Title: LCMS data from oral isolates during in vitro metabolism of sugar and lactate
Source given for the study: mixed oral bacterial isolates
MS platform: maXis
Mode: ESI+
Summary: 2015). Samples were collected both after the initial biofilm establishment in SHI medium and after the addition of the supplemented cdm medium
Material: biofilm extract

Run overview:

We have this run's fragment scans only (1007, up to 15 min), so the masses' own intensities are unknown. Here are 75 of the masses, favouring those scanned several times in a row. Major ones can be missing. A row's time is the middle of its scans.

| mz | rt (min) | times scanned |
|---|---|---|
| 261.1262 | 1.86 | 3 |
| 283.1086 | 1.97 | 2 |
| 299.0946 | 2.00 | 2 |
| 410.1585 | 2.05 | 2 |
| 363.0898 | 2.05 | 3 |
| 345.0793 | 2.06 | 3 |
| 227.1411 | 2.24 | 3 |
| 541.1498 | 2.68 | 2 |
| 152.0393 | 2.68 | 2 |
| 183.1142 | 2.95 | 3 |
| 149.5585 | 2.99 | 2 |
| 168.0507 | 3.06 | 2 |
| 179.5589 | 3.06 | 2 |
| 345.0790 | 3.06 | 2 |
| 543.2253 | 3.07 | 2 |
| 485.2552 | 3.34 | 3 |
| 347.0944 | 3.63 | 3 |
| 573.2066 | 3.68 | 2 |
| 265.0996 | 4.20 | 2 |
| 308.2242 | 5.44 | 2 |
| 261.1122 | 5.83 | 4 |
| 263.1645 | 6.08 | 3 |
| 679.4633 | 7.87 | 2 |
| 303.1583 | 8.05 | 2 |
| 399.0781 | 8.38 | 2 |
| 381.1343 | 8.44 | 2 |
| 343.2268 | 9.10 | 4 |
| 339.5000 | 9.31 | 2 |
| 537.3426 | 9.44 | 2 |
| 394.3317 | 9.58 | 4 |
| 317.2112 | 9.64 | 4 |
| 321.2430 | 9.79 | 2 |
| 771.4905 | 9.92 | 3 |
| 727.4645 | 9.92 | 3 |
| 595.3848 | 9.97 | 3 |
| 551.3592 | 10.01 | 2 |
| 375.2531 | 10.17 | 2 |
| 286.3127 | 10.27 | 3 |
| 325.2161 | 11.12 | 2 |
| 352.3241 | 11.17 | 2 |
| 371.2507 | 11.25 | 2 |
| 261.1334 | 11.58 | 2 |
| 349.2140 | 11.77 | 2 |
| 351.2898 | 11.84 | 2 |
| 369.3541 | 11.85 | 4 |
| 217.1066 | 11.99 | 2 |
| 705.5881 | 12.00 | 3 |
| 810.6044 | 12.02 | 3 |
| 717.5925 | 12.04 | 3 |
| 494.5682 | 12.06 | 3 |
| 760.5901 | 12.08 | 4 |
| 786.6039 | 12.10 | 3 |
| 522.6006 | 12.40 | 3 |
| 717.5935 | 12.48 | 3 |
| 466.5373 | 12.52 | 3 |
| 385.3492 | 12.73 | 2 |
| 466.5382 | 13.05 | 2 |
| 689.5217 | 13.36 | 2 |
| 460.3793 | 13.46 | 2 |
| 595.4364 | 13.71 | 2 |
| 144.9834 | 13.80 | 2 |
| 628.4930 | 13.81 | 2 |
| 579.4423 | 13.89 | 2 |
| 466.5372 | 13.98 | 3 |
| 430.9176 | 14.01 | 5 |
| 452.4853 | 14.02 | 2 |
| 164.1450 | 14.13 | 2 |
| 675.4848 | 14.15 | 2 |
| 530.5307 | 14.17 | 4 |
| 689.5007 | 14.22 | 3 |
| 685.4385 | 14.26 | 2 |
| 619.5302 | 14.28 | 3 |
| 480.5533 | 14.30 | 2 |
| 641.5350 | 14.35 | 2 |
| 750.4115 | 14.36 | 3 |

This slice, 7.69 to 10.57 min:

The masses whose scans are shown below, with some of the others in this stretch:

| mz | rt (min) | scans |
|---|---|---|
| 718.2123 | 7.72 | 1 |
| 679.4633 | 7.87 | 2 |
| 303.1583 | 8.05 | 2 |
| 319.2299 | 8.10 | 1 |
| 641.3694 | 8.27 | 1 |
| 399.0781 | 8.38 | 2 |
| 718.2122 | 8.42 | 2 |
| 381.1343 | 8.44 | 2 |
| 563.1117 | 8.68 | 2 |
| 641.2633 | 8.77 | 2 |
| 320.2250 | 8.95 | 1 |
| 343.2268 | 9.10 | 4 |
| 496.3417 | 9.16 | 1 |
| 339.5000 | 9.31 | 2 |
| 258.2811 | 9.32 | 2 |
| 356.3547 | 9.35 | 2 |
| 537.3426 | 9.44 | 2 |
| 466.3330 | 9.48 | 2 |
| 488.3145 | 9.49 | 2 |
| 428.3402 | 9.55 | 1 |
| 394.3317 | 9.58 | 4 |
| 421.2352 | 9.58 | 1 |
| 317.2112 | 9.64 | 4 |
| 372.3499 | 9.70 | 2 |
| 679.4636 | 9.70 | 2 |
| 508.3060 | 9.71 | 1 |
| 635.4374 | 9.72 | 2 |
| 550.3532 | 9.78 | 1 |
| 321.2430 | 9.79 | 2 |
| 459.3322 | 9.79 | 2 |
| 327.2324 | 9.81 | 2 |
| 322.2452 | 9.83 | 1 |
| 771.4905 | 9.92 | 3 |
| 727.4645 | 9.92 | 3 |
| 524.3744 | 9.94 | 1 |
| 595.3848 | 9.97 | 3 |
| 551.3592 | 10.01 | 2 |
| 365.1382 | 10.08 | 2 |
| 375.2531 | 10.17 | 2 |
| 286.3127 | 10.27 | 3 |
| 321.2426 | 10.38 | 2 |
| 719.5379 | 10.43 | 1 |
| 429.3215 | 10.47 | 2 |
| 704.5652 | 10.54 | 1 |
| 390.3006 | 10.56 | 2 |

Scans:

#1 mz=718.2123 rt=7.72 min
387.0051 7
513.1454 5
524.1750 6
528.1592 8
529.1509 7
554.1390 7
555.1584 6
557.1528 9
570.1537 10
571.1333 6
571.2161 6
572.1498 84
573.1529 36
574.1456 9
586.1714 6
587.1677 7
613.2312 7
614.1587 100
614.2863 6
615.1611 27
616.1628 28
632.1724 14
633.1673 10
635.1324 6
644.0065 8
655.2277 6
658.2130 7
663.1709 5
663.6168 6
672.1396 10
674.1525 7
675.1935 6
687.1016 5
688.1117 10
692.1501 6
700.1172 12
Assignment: Neutral losses: C6H10O4 to 572.1498. Ranked ion formulas (unconfirmed): C37H36NO14+ 0.08. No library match.

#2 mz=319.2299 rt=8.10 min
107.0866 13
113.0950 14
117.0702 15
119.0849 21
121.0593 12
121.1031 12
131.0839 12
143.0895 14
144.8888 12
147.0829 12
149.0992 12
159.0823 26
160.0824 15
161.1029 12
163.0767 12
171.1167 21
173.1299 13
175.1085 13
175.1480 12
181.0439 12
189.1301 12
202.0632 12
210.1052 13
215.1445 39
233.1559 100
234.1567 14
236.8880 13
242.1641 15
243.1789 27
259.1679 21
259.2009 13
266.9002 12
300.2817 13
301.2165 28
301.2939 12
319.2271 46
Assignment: Best ion formula, uncertain: C20H31O3+.

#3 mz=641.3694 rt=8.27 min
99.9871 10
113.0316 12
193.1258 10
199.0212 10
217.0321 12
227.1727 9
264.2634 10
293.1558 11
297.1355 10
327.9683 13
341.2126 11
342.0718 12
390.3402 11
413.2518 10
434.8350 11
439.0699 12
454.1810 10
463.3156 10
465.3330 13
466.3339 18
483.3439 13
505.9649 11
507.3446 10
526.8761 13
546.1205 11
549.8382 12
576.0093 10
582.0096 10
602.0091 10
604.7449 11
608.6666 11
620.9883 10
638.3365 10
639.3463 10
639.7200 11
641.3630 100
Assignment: Best ion formula, uncertain: C35H54NaO9+. This spectrum alone may not be enough to confirm it.

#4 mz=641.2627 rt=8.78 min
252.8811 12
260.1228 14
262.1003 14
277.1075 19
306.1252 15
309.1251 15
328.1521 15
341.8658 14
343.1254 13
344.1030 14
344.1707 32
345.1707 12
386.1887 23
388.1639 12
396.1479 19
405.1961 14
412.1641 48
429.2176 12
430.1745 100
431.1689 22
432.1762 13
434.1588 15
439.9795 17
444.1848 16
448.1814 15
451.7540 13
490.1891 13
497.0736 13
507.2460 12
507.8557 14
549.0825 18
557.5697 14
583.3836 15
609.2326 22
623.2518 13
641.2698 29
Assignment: Neutral losses: H2O to 623.2518, CH4O to 609.2326. Ranked ion formulas (unconfirmed): C35H37N4O8+ 0.09. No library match.

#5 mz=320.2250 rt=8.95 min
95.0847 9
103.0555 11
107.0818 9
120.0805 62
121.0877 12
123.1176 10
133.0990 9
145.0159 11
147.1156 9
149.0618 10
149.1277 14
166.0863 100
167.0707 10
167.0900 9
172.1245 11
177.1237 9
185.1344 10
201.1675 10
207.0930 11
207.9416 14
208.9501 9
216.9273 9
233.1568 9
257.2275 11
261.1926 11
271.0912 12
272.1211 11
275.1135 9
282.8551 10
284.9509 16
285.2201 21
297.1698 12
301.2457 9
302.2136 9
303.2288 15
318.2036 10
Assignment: [M+H]+ of C19H29NO3; a weak lead is Phe-C10:0, CCCCCCCCCC(=O)NC(Cc1ccccc1)C(=O)O or something close to it. Class: Carboxylic acids and derivatives.
Chance of each structure for C19H29NO3 [M+H]+: Phe-C10:0, CCCCCCCCCC(=O)NC(Cc1ccccc1)C(=O)O (21%); other (79%)
Assigned peaks: 302.2136 = C19H28NO2+; 167.0707 = C9H11O3+; 166.0863 = C9H12NO2+; 147.1156 = C11H15+; 133.0990 = C10H13+; 123.1176 = C9H15+; 120.0805 = C8H10N+; 103.0555 = C8H7+; 95.0847 = C7H11+

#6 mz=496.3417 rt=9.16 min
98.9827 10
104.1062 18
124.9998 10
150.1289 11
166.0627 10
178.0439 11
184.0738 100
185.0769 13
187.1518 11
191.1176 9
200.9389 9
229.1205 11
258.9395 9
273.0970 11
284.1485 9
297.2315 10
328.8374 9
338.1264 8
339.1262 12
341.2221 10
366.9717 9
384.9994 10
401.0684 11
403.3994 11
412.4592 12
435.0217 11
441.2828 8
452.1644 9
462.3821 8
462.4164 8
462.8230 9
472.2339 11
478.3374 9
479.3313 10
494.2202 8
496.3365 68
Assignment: lysophosphatidylcholine; LPC 16:0; C24H50NO7P; [M+H]+. The spectrum gives chain length, not branching or attachment site.
Assigned peaks: 496.3365 = C24H51NO7P+ precursor; 166.0627 = C5H13NO3P+; 150.1289 = C10H16N+; 124.9998 = C2H6O4P+; 104.1062 = C5H14NO+; 98.9827 = H4O4P+

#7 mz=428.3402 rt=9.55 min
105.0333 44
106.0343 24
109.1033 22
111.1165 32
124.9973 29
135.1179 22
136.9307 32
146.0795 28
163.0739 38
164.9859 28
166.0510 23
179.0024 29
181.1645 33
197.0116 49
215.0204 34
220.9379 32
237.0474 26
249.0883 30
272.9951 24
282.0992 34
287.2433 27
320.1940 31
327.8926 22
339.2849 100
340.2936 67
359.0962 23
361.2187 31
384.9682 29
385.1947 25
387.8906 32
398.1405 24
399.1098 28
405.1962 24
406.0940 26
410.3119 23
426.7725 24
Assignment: Low-mass fragments fit 146.0795 C6H12NO3+, 135.1179 C10H15+, 111.1165 C8H15+. No confident formula. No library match.

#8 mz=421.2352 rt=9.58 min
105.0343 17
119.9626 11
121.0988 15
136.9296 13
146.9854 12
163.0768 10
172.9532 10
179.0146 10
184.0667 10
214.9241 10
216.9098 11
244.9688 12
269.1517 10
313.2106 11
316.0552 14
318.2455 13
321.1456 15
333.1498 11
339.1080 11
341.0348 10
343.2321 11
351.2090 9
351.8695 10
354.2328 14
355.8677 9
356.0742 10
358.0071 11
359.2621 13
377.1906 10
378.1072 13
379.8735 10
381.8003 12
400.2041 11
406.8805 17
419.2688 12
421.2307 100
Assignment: Best ion formula, uncertain: C18H39NaO7P+. This scan alone may not settle the call. Much of the strong signal is not assigned to this ion.

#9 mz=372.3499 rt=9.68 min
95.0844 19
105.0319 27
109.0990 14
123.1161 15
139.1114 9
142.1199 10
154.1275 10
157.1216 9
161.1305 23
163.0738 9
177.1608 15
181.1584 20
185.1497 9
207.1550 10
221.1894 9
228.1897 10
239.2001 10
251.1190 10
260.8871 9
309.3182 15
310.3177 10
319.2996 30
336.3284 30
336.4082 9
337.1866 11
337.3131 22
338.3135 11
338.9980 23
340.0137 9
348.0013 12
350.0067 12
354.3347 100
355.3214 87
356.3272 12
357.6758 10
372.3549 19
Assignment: Ion formula C22H46NO3+; adduct and structure open.
Assigned peaks: 355.3214 = C22H43O3+; 354.3347 = C22H44NO2+; 337.3131 = C22H41O2+; 336.3284 = C22H42NO+; 319.2996 = C22H39O+; 309.3182 = C21H41O+; 181.1584 = C12H21O+; 161.1305 = C12H17+; 157.1216 = C9H17O2+; 139.1114 = C9H15O+; 123.1161 = C9H15+; 95.0844 = C7H11+

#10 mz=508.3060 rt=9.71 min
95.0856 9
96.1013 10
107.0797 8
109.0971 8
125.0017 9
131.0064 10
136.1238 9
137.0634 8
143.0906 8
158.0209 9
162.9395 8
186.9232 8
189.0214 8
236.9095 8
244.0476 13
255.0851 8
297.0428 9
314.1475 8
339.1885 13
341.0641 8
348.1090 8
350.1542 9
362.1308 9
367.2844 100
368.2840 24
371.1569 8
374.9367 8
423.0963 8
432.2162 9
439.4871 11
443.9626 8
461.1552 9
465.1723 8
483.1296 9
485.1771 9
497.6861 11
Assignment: Best ion formula, uncertain: C24H47NO8P+.
Assigned peaks: 367.2844 = C22H39O4+; 158.0209 = C2H9NO5P+; 95.0856 = C7H11+

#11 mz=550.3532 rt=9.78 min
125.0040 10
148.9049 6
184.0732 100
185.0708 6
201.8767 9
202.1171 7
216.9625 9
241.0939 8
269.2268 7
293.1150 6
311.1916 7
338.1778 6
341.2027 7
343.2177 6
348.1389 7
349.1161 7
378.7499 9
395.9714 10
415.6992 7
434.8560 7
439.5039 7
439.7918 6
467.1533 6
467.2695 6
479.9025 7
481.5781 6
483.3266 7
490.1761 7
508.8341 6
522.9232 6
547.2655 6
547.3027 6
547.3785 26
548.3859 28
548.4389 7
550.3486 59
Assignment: Best ion formula, uncertain: C27H53NO8P+. Class: Glycerophospholipids.
Assigned peaks: 550.3486 = C27H53NO8P+ precursor; 269.2268 = C20H29+

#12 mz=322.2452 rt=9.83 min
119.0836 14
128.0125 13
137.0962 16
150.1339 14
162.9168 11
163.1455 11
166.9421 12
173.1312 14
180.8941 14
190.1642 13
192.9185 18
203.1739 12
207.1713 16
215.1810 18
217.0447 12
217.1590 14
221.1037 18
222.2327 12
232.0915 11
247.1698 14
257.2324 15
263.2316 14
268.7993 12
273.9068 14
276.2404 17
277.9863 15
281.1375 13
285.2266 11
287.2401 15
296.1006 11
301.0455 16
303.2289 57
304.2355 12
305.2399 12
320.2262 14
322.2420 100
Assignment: Neutral losses: CH2O2 to 276.2404. No confident formula. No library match.

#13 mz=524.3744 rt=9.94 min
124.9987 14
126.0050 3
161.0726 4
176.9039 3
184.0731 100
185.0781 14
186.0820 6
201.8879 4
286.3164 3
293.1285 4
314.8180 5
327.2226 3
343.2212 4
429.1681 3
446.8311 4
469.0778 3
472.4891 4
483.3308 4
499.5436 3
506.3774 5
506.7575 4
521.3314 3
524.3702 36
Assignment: Ion formula C26H55NO7P+; adduct and structure open. Class: Glycerophospholipids.
Assigned peaks: 524.3702 = C26H55NO7P+ precursor; 124.9987 = C2H6O4P+

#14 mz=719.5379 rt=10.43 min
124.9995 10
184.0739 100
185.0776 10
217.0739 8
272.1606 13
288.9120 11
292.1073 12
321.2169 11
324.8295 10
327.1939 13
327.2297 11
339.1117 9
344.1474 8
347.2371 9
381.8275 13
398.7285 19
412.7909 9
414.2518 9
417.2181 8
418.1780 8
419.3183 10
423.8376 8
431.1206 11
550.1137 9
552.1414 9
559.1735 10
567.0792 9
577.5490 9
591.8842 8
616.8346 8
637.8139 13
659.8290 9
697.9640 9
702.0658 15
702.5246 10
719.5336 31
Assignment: A weak lead: PC 30:2, C38H72NO8P, [M+NH4]+.
Assigned peaks: 719.5336 = C38H76N2O8P+ precursor; 292.1073 = C15H19NO3P+; 272.1606 = C10H27NO5P+

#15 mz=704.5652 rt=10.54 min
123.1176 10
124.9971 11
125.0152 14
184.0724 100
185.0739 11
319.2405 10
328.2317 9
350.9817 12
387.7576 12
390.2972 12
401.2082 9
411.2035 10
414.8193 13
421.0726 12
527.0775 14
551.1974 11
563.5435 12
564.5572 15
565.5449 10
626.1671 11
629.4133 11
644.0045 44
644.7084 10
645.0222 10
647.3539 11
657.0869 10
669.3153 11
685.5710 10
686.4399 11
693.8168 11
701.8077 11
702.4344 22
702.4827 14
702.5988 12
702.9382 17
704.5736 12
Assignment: Level 4: C39H79NO7P+.
Assigned peaks: 563.5435 = C37H71O3+; 184.0724 = C5H15NO4P+; 123.1176 = C9H15+

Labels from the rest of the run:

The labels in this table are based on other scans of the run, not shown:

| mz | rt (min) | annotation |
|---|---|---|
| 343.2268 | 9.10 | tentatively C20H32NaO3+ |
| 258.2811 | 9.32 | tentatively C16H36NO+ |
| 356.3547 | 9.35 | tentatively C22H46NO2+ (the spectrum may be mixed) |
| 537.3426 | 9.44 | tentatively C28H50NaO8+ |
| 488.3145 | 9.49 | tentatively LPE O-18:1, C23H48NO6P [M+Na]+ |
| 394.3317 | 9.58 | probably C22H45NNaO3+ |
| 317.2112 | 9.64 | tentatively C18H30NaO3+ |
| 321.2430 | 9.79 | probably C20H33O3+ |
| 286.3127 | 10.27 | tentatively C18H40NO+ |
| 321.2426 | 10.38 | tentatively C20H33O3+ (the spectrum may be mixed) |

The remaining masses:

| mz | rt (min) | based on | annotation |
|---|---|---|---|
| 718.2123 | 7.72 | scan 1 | no label |
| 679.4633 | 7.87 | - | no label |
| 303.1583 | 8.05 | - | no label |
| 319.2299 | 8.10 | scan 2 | tentatively C20H31O3+ |
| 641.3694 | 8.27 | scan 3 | tentatively C35H54NaO9+ |
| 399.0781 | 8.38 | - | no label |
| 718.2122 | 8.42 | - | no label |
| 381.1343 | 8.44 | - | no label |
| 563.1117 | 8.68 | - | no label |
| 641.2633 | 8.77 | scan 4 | no label |
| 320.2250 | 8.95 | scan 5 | tentatively Phe-C10:0 or an isomer, C19H29NO3 [M+H]+ |
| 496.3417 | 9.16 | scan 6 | LPC 16:0, C24H50NO7P [M+H]+ |
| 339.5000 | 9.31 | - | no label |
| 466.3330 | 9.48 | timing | probably [M+H]+ of the molecule that gives 488.3145 (tentatively LPE O-18:1) |
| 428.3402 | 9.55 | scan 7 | no label |
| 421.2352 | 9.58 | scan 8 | tentatively C18H39NaO7P+ (the spectrum may be mixed) |
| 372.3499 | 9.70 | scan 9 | C22H46NO3+ |
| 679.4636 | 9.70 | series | probably a PEG-type polymer or detergent, one of a series with steps of C2H4O |
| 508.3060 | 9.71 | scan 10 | tentatively C24H47NO8P+ |
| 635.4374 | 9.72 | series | probably a PEG-type polymer or detergent, one of a series with steps of C2H4O |
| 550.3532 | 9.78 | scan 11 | tentatively C27H53NO8P+ |
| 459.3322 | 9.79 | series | probably a PEG-type polymer or detergent, one of a series with steps of C2H4O |
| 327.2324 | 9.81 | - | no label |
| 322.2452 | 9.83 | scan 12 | no label |
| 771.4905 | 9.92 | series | probably a PEG-type polymer or detergent, one of a series with steps of C2H4O |
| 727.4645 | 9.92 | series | probably a PEG-type polymer or detergent, one of a series with steps of C2H4O |
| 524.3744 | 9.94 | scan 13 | C26H55NO7P+ |
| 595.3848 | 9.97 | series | probably a PEG-type polymer or detergent, one of a series with steps of C2H4O |
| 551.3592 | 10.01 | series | probably a PEG-type polymer or detergent, one of a series with steps of C2H4O |
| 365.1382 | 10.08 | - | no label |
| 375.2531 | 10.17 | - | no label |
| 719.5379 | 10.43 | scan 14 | tentatively PC 30:2, C38H72NO8P [M+NH4]+ |
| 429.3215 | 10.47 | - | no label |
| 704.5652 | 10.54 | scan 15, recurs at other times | C39H79NO7P+ (perhaps background, or a peak's tail) |
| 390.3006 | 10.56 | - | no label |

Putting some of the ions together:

- At 9.49 min, 2 masses probably come from one molecule, tentatively LPE O-18:1 (C23H48NO6P): 488.3145 [M+Na]+ and 466.3330 [M+H]+.